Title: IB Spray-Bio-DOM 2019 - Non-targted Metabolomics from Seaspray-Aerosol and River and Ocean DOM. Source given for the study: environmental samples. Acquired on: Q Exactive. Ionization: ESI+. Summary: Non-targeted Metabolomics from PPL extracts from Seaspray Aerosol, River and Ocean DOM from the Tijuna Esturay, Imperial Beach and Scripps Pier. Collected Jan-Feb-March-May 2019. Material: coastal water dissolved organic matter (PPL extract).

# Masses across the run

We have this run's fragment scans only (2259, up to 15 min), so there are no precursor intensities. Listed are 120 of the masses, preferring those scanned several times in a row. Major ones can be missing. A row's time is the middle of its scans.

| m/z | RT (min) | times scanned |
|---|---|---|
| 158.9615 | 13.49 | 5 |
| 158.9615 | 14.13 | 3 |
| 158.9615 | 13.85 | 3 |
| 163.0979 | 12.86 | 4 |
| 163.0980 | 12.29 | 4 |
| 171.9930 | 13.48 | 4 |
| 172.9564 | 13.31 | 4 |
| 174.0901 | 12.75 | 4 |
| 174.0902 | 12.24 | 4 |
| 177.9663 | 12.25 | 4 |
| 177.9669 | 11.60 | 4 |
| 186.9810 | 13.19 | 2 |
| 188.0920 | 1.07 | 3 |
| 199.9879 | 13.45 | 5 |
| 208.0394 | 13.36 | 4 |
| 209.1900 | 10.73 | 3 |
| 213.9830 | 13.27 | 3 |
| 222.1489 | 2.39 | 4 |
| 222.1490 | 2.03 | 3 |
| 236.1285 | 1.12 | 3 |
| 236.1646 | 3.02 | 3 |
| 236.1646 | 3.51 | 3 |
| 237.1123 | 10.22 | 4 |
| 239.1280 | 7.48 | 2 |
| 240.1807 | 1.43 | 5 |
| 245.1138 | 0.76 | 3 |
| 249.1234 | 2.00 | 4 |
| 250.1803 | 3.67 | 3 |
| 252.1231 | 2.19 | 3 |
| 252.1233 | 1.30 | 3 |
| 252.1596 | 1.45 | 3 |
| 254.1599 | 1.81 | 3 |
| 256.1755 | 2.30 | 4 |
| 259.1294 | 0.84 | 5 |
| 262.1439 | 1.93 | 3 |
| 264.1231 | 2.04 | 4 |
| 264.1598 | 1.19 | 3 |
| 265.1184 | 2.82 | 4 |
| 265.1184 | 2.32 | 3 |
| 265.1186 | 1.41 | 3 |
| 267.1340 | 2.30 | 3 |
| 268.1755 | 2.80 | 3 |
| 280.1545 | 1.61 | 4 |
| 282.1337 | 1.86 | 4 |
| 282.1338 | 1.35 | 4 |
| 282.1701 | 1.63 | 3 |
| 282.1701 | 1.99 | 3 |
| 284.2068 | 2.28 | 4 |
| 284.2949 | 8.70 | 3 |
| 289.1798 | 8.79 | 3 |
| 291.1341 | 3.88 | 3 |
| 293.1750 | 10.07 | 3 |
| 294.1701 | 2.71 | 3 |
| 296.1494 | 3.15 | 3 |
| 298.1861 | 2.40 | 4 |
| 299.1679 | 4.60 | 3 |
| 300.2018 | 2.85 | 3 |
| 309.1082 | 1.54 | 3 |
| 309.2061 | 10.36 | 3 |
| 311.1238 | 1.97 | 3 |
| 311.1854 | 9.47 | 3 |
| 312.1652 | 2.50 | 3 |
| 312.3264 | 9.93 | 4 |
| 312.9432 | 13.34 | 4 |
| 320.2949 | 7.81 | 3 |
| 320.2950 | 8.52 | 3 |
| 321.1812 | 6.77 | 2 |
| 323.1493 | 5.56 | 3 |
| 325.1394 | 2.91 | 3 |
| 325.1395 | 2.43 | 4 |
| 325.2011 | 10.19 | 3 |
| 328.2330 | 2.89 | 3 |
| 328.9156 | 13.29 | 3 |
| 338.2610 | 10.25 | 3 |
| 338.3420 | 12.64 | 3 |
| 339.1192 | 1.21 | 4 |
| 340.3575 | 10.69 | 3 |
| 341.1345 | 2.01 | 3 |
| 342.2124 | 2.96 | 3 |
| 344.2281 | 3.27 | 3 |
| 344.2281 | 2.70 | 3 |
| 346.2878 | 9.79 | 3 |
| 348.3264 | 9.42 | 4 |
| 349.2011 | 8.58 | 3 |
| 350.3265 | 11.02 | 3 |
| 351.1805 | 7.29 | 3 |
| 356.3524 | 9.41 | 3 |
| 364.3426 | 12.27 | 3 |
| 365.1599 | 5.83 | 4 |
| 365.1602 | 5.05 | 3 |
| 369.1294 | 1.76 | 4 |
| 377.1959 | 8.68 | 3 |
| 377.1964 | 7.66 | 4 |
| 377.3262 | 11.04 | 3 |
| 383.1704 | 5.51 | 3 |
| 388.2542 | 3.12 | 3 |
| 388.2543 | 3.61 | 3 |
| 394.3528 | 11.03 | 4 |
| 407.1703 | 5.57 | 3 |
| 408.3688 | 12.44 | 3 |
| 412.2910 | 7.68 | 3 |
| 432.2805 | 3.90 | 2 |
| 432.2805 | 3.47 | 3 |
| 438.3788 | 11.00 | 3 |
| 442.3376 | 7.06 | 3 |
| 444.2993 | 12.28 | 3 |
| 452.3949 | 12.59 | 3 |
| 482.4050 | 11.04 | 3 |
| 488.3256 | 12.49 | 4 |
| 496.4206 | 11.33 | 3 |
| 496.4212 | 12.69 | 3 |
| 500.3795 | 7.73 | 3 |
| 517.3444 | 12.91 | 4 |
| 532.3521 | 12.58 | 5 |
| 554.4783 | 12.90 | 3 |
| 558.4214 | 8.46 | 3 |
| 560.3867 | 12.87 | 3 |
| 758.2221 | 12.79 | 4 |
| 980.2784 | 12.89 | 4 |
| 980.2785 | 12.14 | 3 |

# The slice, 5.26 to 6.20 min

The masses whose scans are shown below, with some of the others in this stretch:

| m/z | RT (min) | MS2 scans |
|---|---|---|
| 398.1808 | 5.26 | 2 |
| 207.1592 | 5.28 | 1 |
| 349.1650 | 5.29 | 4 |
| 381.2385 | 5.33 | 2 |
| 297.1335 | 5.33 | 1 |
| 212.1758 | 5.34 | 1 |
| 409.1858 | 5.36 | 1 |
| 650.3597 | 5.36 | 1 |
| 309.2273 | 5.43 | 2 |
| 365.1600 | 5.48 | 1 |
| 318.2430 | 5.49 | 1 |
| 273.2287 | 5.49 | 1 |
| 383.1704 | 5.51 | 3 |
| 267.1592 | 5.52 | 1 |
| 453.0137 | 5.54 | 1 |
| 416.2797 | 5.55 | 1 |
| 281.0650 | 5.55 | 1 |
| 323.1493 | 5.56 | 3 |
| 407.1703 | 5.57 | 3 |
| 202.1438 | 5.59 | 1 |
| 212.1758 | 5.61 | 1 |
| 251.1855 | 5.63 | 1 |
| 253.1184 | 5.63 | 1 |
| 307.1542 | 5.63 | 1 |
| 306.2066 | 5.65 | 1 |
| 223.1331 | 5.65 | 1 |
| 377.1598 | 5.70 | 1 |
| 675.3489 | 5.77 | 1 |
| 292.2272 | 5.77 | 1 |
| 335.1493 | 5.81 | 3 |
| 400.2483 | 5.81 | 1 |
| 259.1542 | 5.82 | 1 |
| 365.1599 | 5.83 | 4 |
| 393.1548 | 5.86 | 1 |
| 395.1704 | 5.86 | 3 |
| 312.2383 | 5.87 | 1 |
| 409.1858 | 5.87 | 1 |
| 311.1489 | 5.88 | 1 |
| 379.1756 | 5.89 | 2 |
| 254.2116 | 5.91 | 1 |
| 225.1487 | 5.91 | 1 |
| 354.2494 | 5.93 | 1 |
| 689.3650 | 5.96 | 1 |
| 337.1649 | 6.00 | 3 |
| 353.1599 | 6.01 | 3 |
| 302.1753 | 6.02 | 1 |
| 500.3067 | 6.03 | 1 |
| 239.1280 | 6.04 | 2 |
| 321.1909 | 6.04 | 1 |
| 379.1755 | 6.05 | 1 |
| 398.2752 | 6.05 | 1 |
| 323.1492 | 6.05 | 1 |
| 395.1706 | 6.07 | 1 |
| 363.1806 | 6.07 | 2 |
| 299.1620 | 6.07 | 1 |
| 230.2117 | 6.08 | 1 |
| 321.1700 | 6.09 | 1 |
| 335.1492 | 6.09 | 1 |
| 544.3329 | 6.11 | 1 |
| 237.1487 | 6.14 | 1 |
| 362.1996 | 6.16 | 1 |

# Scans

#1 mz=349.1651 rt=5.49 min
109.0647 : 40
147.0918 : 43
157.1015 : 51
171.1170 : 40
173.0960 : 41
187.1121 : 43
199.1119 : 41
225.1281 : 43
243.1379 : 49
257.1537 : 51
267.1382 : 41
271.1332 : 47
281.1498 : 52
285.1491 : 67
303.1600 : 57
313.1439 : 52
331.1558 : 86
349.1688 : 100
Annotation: Ion C19H25O6+, likely [M+H]+ of C19H24O6; structure open. (p = 0.90).
Peak assignments:
- 109.0647 = C7H9O+
- 157.1015 = C12H13+
- 171.1170 = C13H15+
- 173.0960 = C12H13O+
- 187.1121 = C13H15O+
- 199.1119 = C14H15O+
- 225.1281 = C16H17O+
- 243.1379 = C16H19O2+
- 257.1537 = C17H21O2+ loss of C2H4O4
- 267.1382 = C18H19O2+
- 271.1332 = C17H19O3+ loss of C2H6O3
- 285.1491 = C18H21O3+ loss of CH2O2 + H2O
- 303.1600 = C18H23O4+ loss of CH2O2
- 313.1439 = C19H21O4+ loss of 2 H2O
- 349.1688 = C19H25O6+ precursor

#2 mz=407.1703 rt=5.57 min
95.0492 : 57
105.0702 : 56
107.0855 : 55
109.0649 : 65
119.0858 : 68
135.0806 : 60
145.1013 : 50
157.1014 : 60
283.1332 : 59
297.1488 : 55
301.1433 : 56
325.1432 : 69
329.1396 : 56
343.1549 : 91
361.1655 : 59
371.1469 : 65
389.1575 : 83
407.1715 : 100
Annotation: Ion C21H27O8+, likely [M+H]+ of C21H26O8; structure open. (p = 0.81).
Peak assignments:
- 95.0492 = C6H7O+
- 105.0702 = C8H9+
- 107.0855 = C8H11+
- 109.0649 = C7H9O+
- 119.0858 = C9H11+
- 135.0806 = C9H11O+
- 145.1013 = C11H13+
- 157.1014 = C12H13+
- 283.1332 = C18H19O3+
- 297.1488 = C19H21O3+
- 301.1433 = C18H21O4+
- 325.1432 = C20H21O4+
- 329.1396 = C19H21O5+ loss of C2H6O3
- 343.1549 = C20H23O5+ loss of CH2O2 + H2O
- 361.1655 = C20H25O6+ loss of CH2O2
- 407.1715 = C21H27O8+ precursor

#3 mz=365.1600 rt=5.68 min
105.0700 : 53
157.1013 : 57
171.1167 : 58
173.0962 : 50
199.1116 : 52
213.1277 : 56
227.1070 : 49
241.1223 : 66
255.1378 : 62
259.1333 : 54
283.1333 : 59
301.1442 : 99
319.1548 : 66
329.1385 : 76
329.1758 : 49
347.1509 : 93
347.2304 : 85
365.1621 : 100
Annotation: Ion C19H25O7+, likely [M+H]+ of C19H24O7; structure open. (p = 0.87).
Peak assignments:
- 105.0700 = C8H9+
- 157.1013 = C12H13+
- 171.1167 = C13H15+
- 173.0962 = C12H13O+
- 199.1116 = C14H15O+
- 213.1277 = C15H17O+
- 227.1070 = C15H15O2+
- 241.1223 = C16H17O2+
- 255.1378 = C17H19O2+
- 259.1333 = C16H19O3+
- 283.1333 = C18H19O3+
- 301.1442 = C18H21O4+ loss of CH2O2 + H2O
- 319.1548 = C18H23O5+ loss of CH2O2
- 329.1385 = C19H21O5+ loss of 2 H2O
- 365.1621 = C19H25O7+ precursor

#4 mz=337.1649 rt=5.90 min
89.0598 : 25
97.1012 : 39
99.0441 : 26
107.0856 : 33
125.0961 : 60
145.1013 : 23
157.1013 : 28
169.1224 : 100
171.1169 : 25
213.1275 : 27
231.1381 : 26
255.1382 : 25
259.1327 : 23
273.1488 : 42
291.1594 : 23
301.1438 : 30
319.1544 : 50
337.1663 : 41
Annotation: The ion is C18H25O6+. (p = 0.99).
Peak assignments:
- 89.0598 = C4H9O2+
- 97.1012 = C7H13+
- 99.0441 = C5H7O2+
- 107.0856 = C8H11+
- 125.0961 = C8H13O+
- 145.1013 = C11H13+
- 157.1013 = C12H13+
- 169.1224 = C10H17O2+
- 171.1169 = C13H15+
- 213.1275 = C15H17O+
- 231.1381 = C15H19O2+
- 255.1382 = C17H19O2+
- 259.1327 = C16H19O3+ loss of C2H6O3
- 273.1488 = C17H21O3+ loss of CH2O2 + H2O
- 291.1594 = C17H23O4+ loss of CH2O2
- 301.1438 = C18H21O4+ loss of 2 H2O
- 319.1544 = C18H23O5+ loss of H2O
- 337.1663 = C18H25O6+ precursor

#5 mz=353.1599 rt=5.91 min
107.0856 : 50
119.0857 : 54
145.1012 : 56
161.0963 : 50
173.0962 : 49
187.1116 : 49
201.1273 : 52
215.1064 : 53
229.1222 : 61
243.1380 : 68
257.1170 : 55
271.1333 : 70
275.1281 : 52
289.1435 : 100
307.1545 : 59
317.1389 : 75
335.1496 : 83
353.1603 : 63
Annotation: Ion C18H25O7+, likely [M+H]+ of C18H24O7; structure open. (p = 0.83).
Peak assignments:
- 107.0856 = C8H11+
- 119.0857 = C9H11+
- 145.1012 = C11H13+
- 161.0963 = C11H13O+
- 173.0962 = C12H13O+
- 187.1116 = C13H15O+
- 201.1273 = C14H17O+
- 215.1064 = C14H15O2+
- 229.1222 = C15H17O2+
- 243.1380 = C16H19O2+
- 257.1170 = C16H17O3+
- 271.1333 = C17H19O3+
- 275.1281 = C16H19O4+ loss of C2H6O3
- 289.1435 = C17H21O4+ loss of CH2O2 + H2O
- 307.1545 = C17H23O5+ loss of CH2O2
- 317.1389 = C18H21O5+ loss of 2 H2O
- 335.1496 = C18H23O6+ loss of H2O
- 353.1603 = C18H25O7+ precursor

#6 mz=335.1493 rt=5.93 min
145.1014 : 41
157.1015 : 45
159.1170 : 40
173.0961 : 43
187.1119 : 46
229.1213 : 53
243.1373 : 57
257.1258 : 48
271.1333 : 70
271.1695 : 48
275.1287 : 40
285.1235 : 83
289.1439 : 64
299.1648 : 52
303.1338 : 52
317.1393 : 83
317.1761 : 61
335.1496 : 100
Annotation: Ion C18H23O6+, likely [M+H]+ of C18H22O6; structure open. (p = 0.74).
Peak assignments:
- 145.1014 = C11H13+
- 157.1015 = C12H13+
- 159.1170 = C12H15+
- 173.0961 = C12H13O+
- 187.1119 = C13H15O+
- 243.1373 = C16H19O2+ loss of C2H4O4
- 271.1333 = C17H19O3+ loss of CH2O2 + H2O
- 275.1287 = C16H19O4+ loss of C2H4O2
- 289.1439 = C17H21O4+ loss of CH2O2
- 317.1393 = C18H21O5+ loss of H2O
- 335.1496 = C18H23O6+ precursor

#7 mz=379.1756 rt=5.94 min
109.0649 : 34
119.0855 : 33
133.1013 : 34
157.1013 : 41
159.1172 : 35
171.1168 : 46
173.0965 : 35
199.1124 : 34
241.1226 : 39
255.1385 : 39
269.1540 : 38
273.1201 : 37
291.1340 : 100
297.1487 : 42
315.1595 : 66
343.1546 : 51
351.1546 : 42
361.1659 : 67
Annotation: Ion C20H27O7+, likely [M+H]+ of C20H26O7; structure open. (p = 0.94).
Peak assignments:
- 109.0649 = C7H9O+
- 119.0855 = C9H11+
- 133.1013 = C10H13+
- 157.1013 = C12H13+
- 159.1172 = C12H15+
- 171.1168 = C13H15+
- 173.0965 = C12H13O+
- 199.1124 = C14H15O+
- 241.1226 = C16H17O2+
- 255.1385 = C17H19O2+
- 269.1540 = C18H21O2+
- 297.1487 = C19H21O3+
- 315.1595 = C19H23O4+ loss of CH2O2 + H2O
- 343.1546 = C20H23O5+ loss of 2 H2O
- 361.1659 = C20H25O6+ loss of H2O

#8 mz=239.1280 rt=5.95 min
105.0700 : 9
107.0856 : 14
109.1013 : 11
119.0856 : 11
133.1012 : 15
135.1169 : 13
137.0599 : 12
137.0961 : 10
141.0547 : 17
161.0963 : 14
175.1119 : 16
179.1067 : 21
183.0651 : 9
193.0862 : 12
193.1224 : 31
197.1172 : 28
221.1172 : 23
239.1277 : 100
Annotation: Ion C13H19O4+, likely [M+H]+ of C13H18O4; structure open. (p = 0.92).
Peak assignments:
- 105.0700 = C8H9+
- 107.0856 = C8H11+
- 109.1013 = C8H13+
- 119.0856 = C9H11+
- 133.1012 = C10H13+
- 135.1169 = C10H15+
- 137.0599 = C8H9O2+
- 137.0961 = C9H13O+
- 141.0547 = C7H9O3+ loss of C6H10O
- 161.0963 = C11H13O+ loss of C2H6O3
- 175.1119 = C12H15O+ loss of CH2O2 + H2O
- 179.1067 = C11H15O2+ loss of C2H4O2
- 183.0651 = C9H11O4+ loss of C4H8
- 193.0862 = C11H13O3+ loss of C2H6O
- 193.1224 = C12H17O2+ loss of CH2O2
- 197.1172 = C11H17O3+ loss of C2H2O
- 221.1172 = C13H17O3+ loss of H2O
- 239.1277 = C13H19O4+ precursor

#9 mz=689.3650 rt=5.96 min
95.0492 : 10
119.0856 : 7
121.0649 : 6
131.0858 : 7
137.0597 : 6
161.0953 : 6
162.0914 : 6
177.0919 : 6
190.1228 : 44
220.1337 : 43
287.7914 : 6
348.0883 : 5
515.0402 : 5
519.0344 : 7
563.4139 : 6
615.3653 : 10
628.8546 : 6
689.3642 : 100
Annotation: Losses from the precursor: C2H2O3 to 615.3653. Low-mass fragments fit 131.0858 C10H11+, 121.0649 C8H9O+, 119.0856 C9H11+, 95.0492 C6H7O+. Formula: undetermined. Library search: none.

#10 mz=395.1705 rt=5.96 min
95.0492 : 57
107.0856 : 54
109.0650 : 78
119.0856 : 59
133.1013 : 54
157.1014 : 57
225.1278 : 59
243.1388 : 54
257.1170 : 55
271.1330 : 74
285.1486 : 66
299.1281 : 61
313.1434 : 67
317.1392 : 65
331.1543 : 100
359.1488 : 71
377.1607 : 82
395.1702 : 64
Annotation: Ion C20H27O8+, likely [M+H]+ of C20H26O8; structure open. (p = 0.95).
Peak assignments:
- 95.0492 = C6H7O+
- 107.0856 = C8H11+
- 109.0650 = C7H9O+
- 119.0856 = C9H11+
- 133.1013 = C10H13+
- 157.1014 = C12H13+
- 225.1278 = C16H17O+
- 243.1388 = C16H19O2+
- 257.1170 = C16H17O3+
- 271.1330 = C17H19O3+
- 285.1486 = C18H21O3+
- 299.1281 = C18H19O4+
- 313.1434 = C19H21O4+
- 317.1392 = C18H21O5+ loss of C2H6O3
- 331.1543 = C19H23O5+ loss of CH2O2 + H2O
- 359.1488 = C20H23O6+ loss of 2 H2O
- 377.1607 = C20H25O7+ loss of H2O
- 395.1702 = C20H27O8+ precursor

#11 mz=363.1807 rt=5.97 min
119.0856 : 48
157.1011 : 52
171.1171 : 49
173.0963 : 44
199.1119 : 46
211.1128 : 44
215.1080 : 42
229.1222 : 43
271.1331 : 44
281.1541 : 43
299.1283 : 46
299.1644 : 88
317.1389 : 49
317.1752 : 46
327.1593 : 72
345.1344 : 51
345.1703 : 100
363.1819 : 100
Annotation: Ion C20H27O6+, likely [M+H]+ of C20H26O6; structure open. (p = 0.85).
Peak assignments:
- 119.0856 = C9H11+
- 157.1011 = C12H13+
- 171.1171 = C13H15+
- 173.0963 = C12H13O+
- 199.1119 = C14H15O+
- 211.1128 = C15H15O+
- 229.1222 = C15H17O2+
- 271.1331 = C17H19O3+ loss of C3H8O3
- 281.1541 = C19H21O2+
- 299.1283 = C18H19O4+
- 299.1644 = C19H23O3+ loss of CH2O2 + H2O
- 317.1389 = C18H21O5+ loss of C2H6O
- 317.1752 = C19H25O4+ loss of CH2O2
- 327.1593 = C20H23O4+ loss of 2 H2O
- 345.1703 = C20H25O5+ loss of H2O
- 363.1819 = C20H27O6+ precursor

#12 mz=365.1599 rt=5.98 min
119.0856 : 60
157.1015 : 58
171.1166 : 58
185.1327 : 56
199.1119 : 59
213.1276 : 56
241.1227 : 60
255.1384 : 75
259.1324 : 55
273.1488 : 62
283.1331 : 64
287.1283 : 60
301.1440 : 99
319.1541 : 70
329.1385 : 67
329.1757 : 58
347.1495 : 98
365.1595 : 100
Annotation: Ion C19H25O7+, likely [M+H]+ of C19H24O7; structure open. (p = 0.88).
Peak assignments:
- 119.0856 = C9H11+
- 157.1015 = C12H13+
- 171.1166 = C13H15+
- 185.1327 = C14H17+
- 199.1119 = C14H15O+
- 213.1276 = C15H17O+
- 241.1227 = C16H17O2+
- 255.1384 = C17H19O2+
- 259.1324 = C16H19O3+
- 273.1488 = C17H21O3+ loss of C2H4O4
- 283.1331 = C18H19O3+
- 287.1283 = C17H19O4+ loss of C2H6O3
- 301.1440 = C18H21O4+ loss of CH2O2 + H2O
- 319.1541 = C18H23O5+ loss of CH2O2
- 329.1385 = C19H21O5+ loss of 2 H2O
- 347.1495 = C19H23O6+ loss of H2O
- 365.1595 = C19H25O7+ precursor

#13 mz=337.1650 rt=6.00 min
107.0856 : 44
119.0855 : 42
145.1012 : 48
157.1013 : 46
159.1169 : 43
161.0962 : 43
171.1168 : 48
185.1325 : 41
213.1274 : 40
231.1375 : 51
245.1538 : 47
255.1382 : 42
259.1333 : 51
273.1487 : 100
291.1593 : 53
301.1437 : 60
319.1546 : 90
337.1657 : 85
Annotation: Ion C18H25O6+, likely [M+H]+ of C18H24O6; structure open. (p = 0.94).
Peak assignments:
- 107.0856 = C8H11+
- 119.0855 = C9H11+
- 145.1012 = C11H13+
- 157.1013 = C12H13+
- 159.1169 = C12H15+
- 161.0962 = C11H13O+
- 171.1168 = C13H15+
- 185.1325 = C14H17+
- 213.1274 = C15H17O+
- 231.1375 = C15H19O2+
- 245.1538 = C16H21O2+ loss of C2H4O4
- 255.1382 = C17H19O2+
- 259.1333 = C16H19O3+ loss of C2H6O3
- 273.1487 = C17H21O3+ loss of CH2O2 + H2O
- 291.1593 = C17H23O4+ loss of CH2O2
- 301.1437 = C18H21O4+ loss of 2 H2O
- 319.1546 = C18H23O5+ loss of H2O
- 337.1657 = C18H25O6+ precursor

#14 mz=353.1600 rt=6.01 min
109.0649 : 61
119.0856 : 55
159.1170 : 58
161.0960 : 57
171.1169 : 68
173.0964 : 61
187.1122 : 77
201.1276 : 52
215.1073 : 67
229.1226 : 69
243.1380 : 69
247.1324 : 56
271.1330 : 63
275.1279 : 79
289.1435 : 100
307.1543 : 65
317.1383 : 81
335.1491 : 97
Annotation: Ion C18H25O7+, likely [M+H]+ of C18H24O7; structure open. (p = 0.92).
Peak assignments:
- 109.0649 = C7H9O+
- 119.0856 = C9H11+
- 159.1170 = C12H15+
- 161.0960 = C11H13O+
- 171.1169 = C13H15+
- 173.0964 = C12H13O+
- 187.1122 = C13H15O+
- 201.1276 = C14H17O+
- 215.1073 = C14H15O2+
- 229.1226 = C15H17O2+
- 243.1380 = C16H19O2+
- 247.1324 = C15H19O3+
- 271.1330 = C17H19O3+
- 275.1279 = C16H19O4+ loss of C2H6O3
- 289.1435 = C17H21O4+ loss of CH2O2 + H2O
- 307.1543 = C17H23O5+ loss of CH2O2
- 317.1383 = C18H21O5+ loss of 2 H2O
- 335.1491 = C18H23O6+ loss of H2O

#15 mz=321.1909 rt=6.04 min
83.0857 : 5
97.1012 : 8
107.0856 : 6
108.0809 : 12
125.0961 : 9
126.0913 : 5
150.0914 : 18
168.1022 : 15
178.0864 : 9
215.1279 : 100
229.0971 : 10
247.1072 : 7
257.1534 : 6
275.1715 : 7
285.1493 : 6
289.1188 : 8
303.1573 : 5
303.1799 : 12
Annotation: Ion C15H29O7+, likely [M+H]+ of C15H28O7; structure open. A better scan would help confirm this. (p = 0.93).
Structure candidates for C15H28O7 [M+H]+, most likely first:
- O=C(O)CCCCCCCC(=O)OCCOCCOCCO (in silico) 11%
- O=C(CCCCCCCC(=O)OCCOCCO)OCCO (in silico) 7%
- other 82%
Peak assignments:
- 83.0857 = C6H11+
- 97.1012 = C7H13+
- 107.0856 = C8H11+
- 125.0961 = C8H13O+
- 215.1279 = C11H19O4+
- 303.1799 = C15H27O6+ loss of H2O

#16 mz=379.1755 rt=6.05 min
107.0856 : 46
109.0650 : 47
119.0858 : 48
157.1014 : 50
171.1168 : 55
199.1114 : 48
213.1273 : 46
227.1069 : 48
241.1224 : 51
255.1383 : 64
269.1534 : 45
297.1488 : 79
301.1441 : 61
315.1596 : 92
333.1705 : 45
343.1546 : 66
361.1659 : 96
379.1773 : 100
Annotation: Ion C20H27O7+, likely [M+H]+ of C20H26O7; structure open. (p = 0.92).
Peak assignments:
- 107.0856 = C8H11+
- 109.0650 = C7H9O+
- 119.0858 = C9H11+
- 157.1014 = C12H13+
- 171.1168 = C13H15+
- 199.1114 = C14H15O+
- 213.1273 = C15H17O+
- 227.1069 = C15H15O2+
- 241.1224 = C16H17O2+
- 255.1383 = C17H19O2+
- 269.1534 = C18H21O2+
- 297.1488 = C19H21O3+
- 301.1441 = C18H21O4+ loss of C2H6O3
- 315.1596 = C19H23O4+ loss of CH2O2 + H2O
- 333.1705 = C19H25O5+ loss of CH2O2
- 343.1546 = C20H23O5+ loss of 2 H2O
- 361.1659 = C20H25O6+ loss of H2O
- 379.1773 = C20H27O7+ precursor

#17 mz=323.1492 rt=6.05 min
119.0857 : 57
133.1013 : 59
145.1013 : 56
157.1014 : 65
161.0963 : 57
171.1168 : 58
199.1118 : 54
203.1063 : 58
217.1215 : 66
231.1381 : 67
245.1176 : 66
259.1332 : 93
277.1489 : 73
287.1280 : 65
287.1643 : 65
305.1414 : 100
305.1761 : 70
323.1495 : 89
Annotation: Ion C17H23O6+, likely [M+H]+ of C17H22O6; structure open. (p = 0.88).
Peak assignments:
- 119.0857 = C9H11+
- 133.1013 = C10H13+
- 145.1013 = C11H13+
- 157.1014 = C12H13+
- 161.0963 = C11H13O+
- 171.1168 = C13H15+
- 199.1118 = C14H15O+
- 203.1063 = C13H15O2+
- 231.1381 = C15H19O2+ loss of C2H4O4
- 245.1176 = C15H17O3+ loss of C2H6O3
- 259.1332 = C16H19O3+ loss of CH2O2 + H2O
- 287.1280 = C17H19O4+ loss of 2 H2O
- 323.1495 = C17H23O6+ precursor

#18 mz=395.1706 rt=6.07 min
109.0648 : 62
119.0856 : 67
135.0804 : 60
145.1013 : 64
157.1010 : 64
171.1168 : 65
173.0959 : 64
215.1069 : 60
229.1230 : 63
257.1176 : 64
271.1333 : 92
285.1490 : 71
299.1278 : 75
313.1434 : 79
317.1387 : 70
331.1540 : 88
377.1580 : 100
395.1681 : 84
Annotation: Ion C20H27O8+, likely [M+H]+ of C20H26O8; structure open. (p = 0.92).
Peak assignments:
- 109.0648 = C7H9O+
- 119.0856 = C9H11+
- 135.0804 = C9H11O+
- 145.1013 = C11H13+
- 157.1010 = C12H13+
- 171.1168 = C13H15+
- 173.0959 = C12H13O+
- 215.1069 = C14H15O2+
- 229.1230 = C15H17O2+
- 257.1176 = C16H17O3+
- 271.1333 = C17H19O3+
- 285.1490 = C18H21O3+
- 299.1278 = C18H19O4+
- 313.1434 = C19H21O4+
- 317.1387 = C18H21O5+ loss of C2H6O3
- 331.1540 = C19H23O5+ loss of CH2O2 + H2O
- 395.1681 = C20H27O8+ precursor

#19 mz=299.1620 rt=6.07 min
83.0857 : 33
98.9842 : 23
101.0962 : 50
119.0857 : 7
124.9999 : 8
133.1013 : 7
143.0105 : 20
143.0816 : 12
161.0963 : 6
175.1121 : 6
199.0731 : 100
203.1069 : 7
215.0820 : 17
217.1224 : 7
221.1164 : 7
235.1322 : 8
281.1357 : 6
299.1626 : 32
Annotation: Tentatively Bis(2-butoxyethyl) hydrogen phosphate, CCCCOCCOP(=O)(O)OCCOCCCC (C12H27O6P, [M+H]+). (p = 0.60).
Structure candidates for C12H27O6P [M+H]+, most likely first:
- Bis(2-butoxyethyl) hydrogen phosphate, CCCCOCCOP(=O)(O)OCCOCCCC 60%
- other 40%
Peak assignments:
- 83.0857 = C6H11+
- 98.9842 = H4O4P+
- 101.0962 = C6H13O+
- 119.0857 = C9H11+
- 124.9999 = C2H6O4P+
- 133.1013 = C10H13+
- 143.0105 = C2H8O5P+
- 161.0963 = C11H13O+
- 199.0731 = C6H16O5P+
- 299.1626 = C12H28O6P+ precursor

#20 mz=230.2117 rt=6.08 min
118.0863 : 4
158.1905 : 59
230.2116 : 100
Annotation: Ion C13H28NO2+, likely [M+H]+ of C13H27NO2; structure open. (p = 0.82).
Structure candidates, most likely first:
- 2-hydroxy-N,N-dipentylpropanamide, CCCCCN(CCCCC)C(=O)C(C)O as [M+H]+ 14%
- Decyl acrylate, C=CC(=O)OCCCCCCCCCC as [M+NH4]+ 3%
- other 83%
Peak assignments:
- 118.0863 = C5H12NO2+
- 158.1905 = C10H24N+ loss of C3H4O2
- 230.2116 = C13H28NO2+ precursor

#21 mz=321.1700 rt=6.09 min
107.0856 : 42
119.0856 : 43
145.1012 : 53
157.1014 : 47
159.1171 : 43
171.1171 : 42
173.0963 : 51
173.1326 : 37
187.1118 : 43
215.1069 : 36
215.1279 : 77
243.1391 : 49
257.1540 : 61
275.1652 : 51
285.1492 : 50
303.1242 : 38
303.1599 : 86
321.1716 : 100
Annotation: Ion C18H25O5+, likely [M+H]+ of C18H24O5; structure open. (p = 0.88).
Peak assignments:
- 107.0856 = C8H11+
- 119.0856 = C9H11+
- 145.1012 = C11H13+
- 157.1014 = C12H13+
- 159.1171 = C12H15+
- 171.1171 = C13H15+
- 173.0963 = C12H13O+
- 173.1326 = C13H17+
- 187.1118 = C13H15O+
- 215.1069 = C14H15O2+
- 215.1279 = C11H19O4+
- 243.1391 = C16H19O2+ loss of C2H6O3
- 257.1540 = C17H21O2+ loss of CH2O2 + H2O
- 275.1652 = C17H23O3+ loss of CH2O2
- 285.1492 = C18H21O3+ loss of 2 H2O
- 303.1599 = C18H23O4+ loss of H2O
- 321.1716 = C18H25O5+ precursor

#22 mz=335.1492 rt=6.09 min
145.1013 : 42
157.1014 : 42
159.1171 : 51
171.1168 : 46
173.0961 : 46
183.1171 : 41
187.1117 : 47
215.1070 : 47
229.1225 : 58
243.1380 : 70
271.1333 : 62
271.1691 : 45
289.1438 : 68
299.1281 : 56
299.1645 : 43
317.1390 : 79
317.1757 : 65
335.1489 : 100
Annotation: The ion is C18H23O6+. (p = 1.00).
Peak assignments:
- 145.1013 = C11H13+
- 157.1014 = C12H13+
- 159.1171 = C12H15+
- 171.1168 = C13H15+
- 173.0961 = C12H13O+
- 183.1171 = C14H15+
- 187.1117 = C13H15O+
- 215.1070 = C14H15O2+
- 229.1225 = C15H17O2+
- 243.1380 = C16H19O2+ loss of C2H4O4
- 271.1333 = C17H19O3+ loss of CH2O2 + H2O
- 289.1438 = C17H21O4+ loss of CH2O2
- 299.1281 = C18H19O4+ loss of 2 H2O
- 317.1390 = C18H21O5+ loss of H2O
- 335.1489 = C18H23O6+ precursor

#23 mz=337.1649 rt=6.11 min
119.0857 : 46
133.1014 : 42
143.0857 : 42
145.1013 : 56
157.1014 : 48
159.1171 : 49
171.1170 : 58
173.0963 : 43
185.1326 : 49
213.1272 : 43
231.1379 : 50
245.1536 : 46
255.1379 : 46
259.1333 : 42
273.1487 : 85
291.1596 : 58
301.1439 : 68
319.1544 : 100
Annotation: Ion C18H25O6+, likely [M+H]+ of C18H24O6; structure open. (p = 0.94).
Peak assignments:
- 119.0857 = C9H11+
- 133.1014 = C10H13+
- 143.0857 = C11H11+
- 145.1013 = C11H13+
- 157.1014 = C12H13+
- 159.1171 = C12H15+
- 171.1170 = C13H15+
- 173.0963 = C12H13O+
- 185.1326 = C14H17+
- 213.1272 = C15H17O+
- 231.1379 = C15H19O2+
- 245.1536 = C16H21O2+ loss of C2H4O4
- 255.1379 = C17H19O2+
- 259.1333 = C16H19O3+ loss of C2H6O3
- 273.1487 = C17H21O3+ loss of CH2O2 + H2O
- 291.1596 = C17H23O4+ loss of CH2O2
- 301.1439 = C18H21O4+ loss of 2 H2O
- 319.1544 = C18H23O5+ loss of H2O

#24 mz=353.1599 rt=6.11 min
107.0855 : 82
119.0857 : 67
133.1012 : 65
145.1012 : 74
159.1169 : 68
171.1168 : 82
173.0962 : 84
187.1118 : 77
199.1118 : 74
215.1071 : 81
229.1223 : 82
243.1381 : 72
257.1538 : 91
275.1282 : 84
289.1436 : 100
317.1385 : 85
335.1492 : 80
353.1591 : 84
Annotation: Ion C18H25O7+, likely [M+H]+ of C18H24O7; structure open. (p = 0.85).
Peak assignments:
- 107.0855 = C8H11+
- 119.0857 = C9H11+
- 133.1012 = C10H13+
- 145.1012 = C11H13+
- 159.1169 = C12H15+
- 171.1168 = C13H15+
- 173.0962 = C12H13O+
- 187.1118 = C13H15O+
- 199.1118 = C14H15O+
- 215.1071 = C14H15O2+
- 229.1223 = C15H17O2+
- 243.1381 = C16H19O2+
- 257.1538 = C17H21O2+ loss of CH4O5
- 275.1282 = C16H19O4+ loss of C2H6O3
- 289.1436 = C17H21O4+ loss of CH2O2 + H2O
- 317.1385 = C18H21O5+ loss of 2 H2O
- 335.1492 = C18H23O6+ loss of H2O
- 353.1591 = C18H25O7+ precursor

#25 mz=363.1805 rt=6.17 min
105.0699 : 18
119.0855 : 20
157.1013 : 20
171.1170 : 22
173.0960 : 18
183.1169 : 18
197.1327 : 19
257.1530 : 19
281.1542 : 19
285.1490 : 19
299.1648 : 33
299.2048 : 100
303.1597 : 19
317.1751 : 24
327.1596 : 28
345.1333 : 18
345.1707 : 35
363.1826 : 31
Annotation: Ion C20H27O6+, likely [M+H]+ of C20H26O6; structure open. (p = 0.86).
Peak assignments:
- 105.0699 = C8H9+
- 119.0855 = C9H11+
- 157.1013 = C12H13+
- 171.1170 = C13H15+
- 173.0960 = C12H13O+
- 183.1169 = C14H15+
- 197.1327 = C15H17+
- 257.1530 = C17H21O2+
- 281.1542 = C19H21O2+
- 285.1490 = C18H21O3+ loss of C2H6O3
- 299.1648 = C19H23O3+ loss of CH2O2 + H2O
- 303.1597 = C18H23O4+ loss of C2H4O2
- 317.1751 = C19H25O4+ loss of CH2O2
- 327.1596 = C20H23O4+ loss of 2 H2O
- 345.1707 = C20H25O5+ loss of H2O
- 363.1826 = C20H27O6+ precursor

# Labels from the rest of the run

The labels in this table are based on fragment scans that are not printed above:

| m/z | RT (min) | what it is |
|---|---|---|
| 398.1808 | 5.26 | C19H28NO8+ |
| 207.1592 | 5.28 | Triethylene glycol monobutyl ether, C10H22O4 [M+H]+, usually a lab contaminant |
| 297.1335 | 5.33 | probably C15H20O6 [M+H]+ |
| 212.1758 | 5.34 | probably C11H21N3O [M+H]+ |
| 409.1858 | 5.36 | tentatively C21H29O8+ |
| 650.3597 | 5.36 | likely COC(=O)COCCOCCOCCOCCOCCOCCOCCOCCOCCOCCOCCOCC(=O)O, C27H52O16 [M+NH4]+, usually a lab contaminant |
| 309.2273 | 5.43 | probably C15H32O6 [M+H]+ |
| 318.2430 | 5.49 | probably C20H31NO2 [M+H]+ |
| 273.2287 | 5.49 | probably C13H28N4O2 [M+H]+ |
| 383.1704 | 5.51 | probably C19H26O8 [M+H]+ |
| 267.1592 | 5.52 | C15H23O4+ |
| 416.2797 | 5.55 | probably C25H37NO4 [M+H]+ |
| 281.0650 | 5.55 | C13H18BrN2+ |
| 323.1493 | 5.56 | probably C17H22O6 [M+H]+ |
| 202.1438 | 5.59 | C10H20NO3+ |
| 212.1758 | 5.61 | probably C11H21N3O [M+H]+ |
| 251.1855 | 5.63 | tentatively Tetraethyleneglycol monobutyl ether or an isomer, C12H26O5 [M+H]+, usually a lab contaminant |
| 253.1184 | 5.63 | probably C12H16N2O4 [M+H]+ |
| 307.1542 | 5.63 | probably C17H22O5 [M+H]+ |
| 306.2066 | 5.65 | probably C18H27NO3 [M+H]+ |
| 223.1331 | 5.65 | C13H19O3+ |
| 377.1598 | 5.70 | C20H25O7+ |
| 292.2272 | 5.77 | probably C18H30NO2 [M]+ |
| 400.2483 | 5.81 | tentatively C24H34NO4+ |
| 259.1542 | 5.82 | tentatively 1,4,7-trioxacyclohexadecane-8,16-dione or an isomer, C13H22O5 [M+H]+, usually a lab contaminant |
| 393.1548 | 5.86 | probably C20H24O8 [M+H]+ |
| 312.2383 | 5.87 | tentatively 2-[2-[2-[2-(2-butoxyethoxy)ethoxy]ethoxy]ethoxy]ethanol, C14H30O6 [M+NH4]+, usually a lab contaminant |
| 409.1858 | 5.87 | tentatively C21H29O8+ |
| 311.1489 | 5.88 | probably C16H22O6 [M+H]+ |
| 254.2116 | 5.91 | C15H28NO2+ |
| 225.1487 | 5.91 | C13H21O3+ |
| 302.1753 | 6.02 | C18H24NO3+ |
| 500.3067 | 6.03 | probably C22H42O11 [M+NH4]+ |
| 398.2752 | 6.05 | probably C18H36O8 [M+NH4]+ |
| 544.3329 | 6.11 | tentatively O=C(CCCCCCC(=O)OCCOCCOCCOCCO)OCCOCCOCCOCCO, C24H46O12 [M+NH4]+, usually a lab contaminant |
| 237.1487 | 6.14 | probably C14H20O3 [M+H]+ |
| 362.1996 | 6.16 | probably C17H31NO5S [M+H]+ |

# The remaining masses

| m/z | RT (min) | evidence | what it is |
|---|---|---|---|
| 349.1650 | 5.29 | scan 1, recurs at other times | probably C19H24O6 [M+H]+ (perhaps background, or a peak's tail) |
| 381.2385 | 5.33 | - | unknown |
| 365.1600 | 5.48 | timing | probably [M+H-H2O]+ of the molecule that gives 383.1704 (C19H26O8) |
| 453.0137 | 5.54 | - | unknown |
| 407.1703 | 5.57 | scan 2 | probably C21H26O8 [M+H]+ |
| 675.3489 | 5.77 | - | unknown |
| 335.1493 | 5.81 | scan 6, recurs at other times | probably C18H22O6 [M+H]+ (perhaps background, or a peak's tail) |
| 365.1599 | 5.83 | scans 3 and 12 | probably C19H24O7 [M+H]+ |
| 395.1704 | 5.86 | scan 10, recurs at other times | probably C20H26O8 [M+H]+ (perhaps background, or a peak's tail) |
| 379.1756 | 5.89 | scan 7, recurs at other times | probably C20H26O7 [M+H]+ (perhaps background, or a peak's tail) |
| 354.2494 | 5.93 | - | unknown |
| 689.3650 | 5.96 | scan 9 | unknown |
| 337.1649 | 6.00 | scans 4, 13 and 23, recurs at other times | probably C18H24O6 [M+H]+ (perhaps background, or a peak's tail) |
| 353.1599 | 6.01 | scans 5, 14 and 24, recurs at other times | probably C18H24O7 [M+H]+ (perhaps background, or a peak's tail) |
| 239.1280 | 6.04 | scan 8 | probably C13H18O4 [M+H]+ |
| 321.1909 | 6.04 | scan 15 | probably C15H28O7 [M+H]+ |
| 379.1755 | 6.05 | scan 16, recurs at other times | probably C20H26O7 [M+H]+ (perhaps background, or a peak's tail) |
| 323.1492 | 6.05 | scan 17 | probably C17H22O6 [M+H]+ |
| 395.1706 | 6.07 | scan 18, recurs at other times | probably C20H26O8 [M+H]+ (perhaps background, or a peak's tail) |
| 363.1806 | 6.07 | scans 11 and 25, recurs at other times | probably C20H26O6 [M+H]+ (perhaps background, or a peak's tail) |
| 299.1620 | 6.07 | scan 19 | tentatively Bis(2-butoxyethyl) hydrogen phosphate, C12H27O6P [M+H]+, usually a lab contaminant |
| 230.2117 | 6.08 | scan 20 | probably C13H27NO2 [M+H]+ |
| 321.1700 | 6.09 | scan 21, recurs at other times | probably C18H24O5 [M+H]+ (perhaps background, or a peak's tail) |
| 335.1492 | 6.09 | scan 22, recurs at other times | C18H23O6+ (perhaps background, or a peak's tail) |

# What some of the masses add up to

- At 5.51 min, 2 masses probably come from one molecule, C19H26O8: 383.1704 [M+H]+ and 365.1600 [M+H-H2O]+.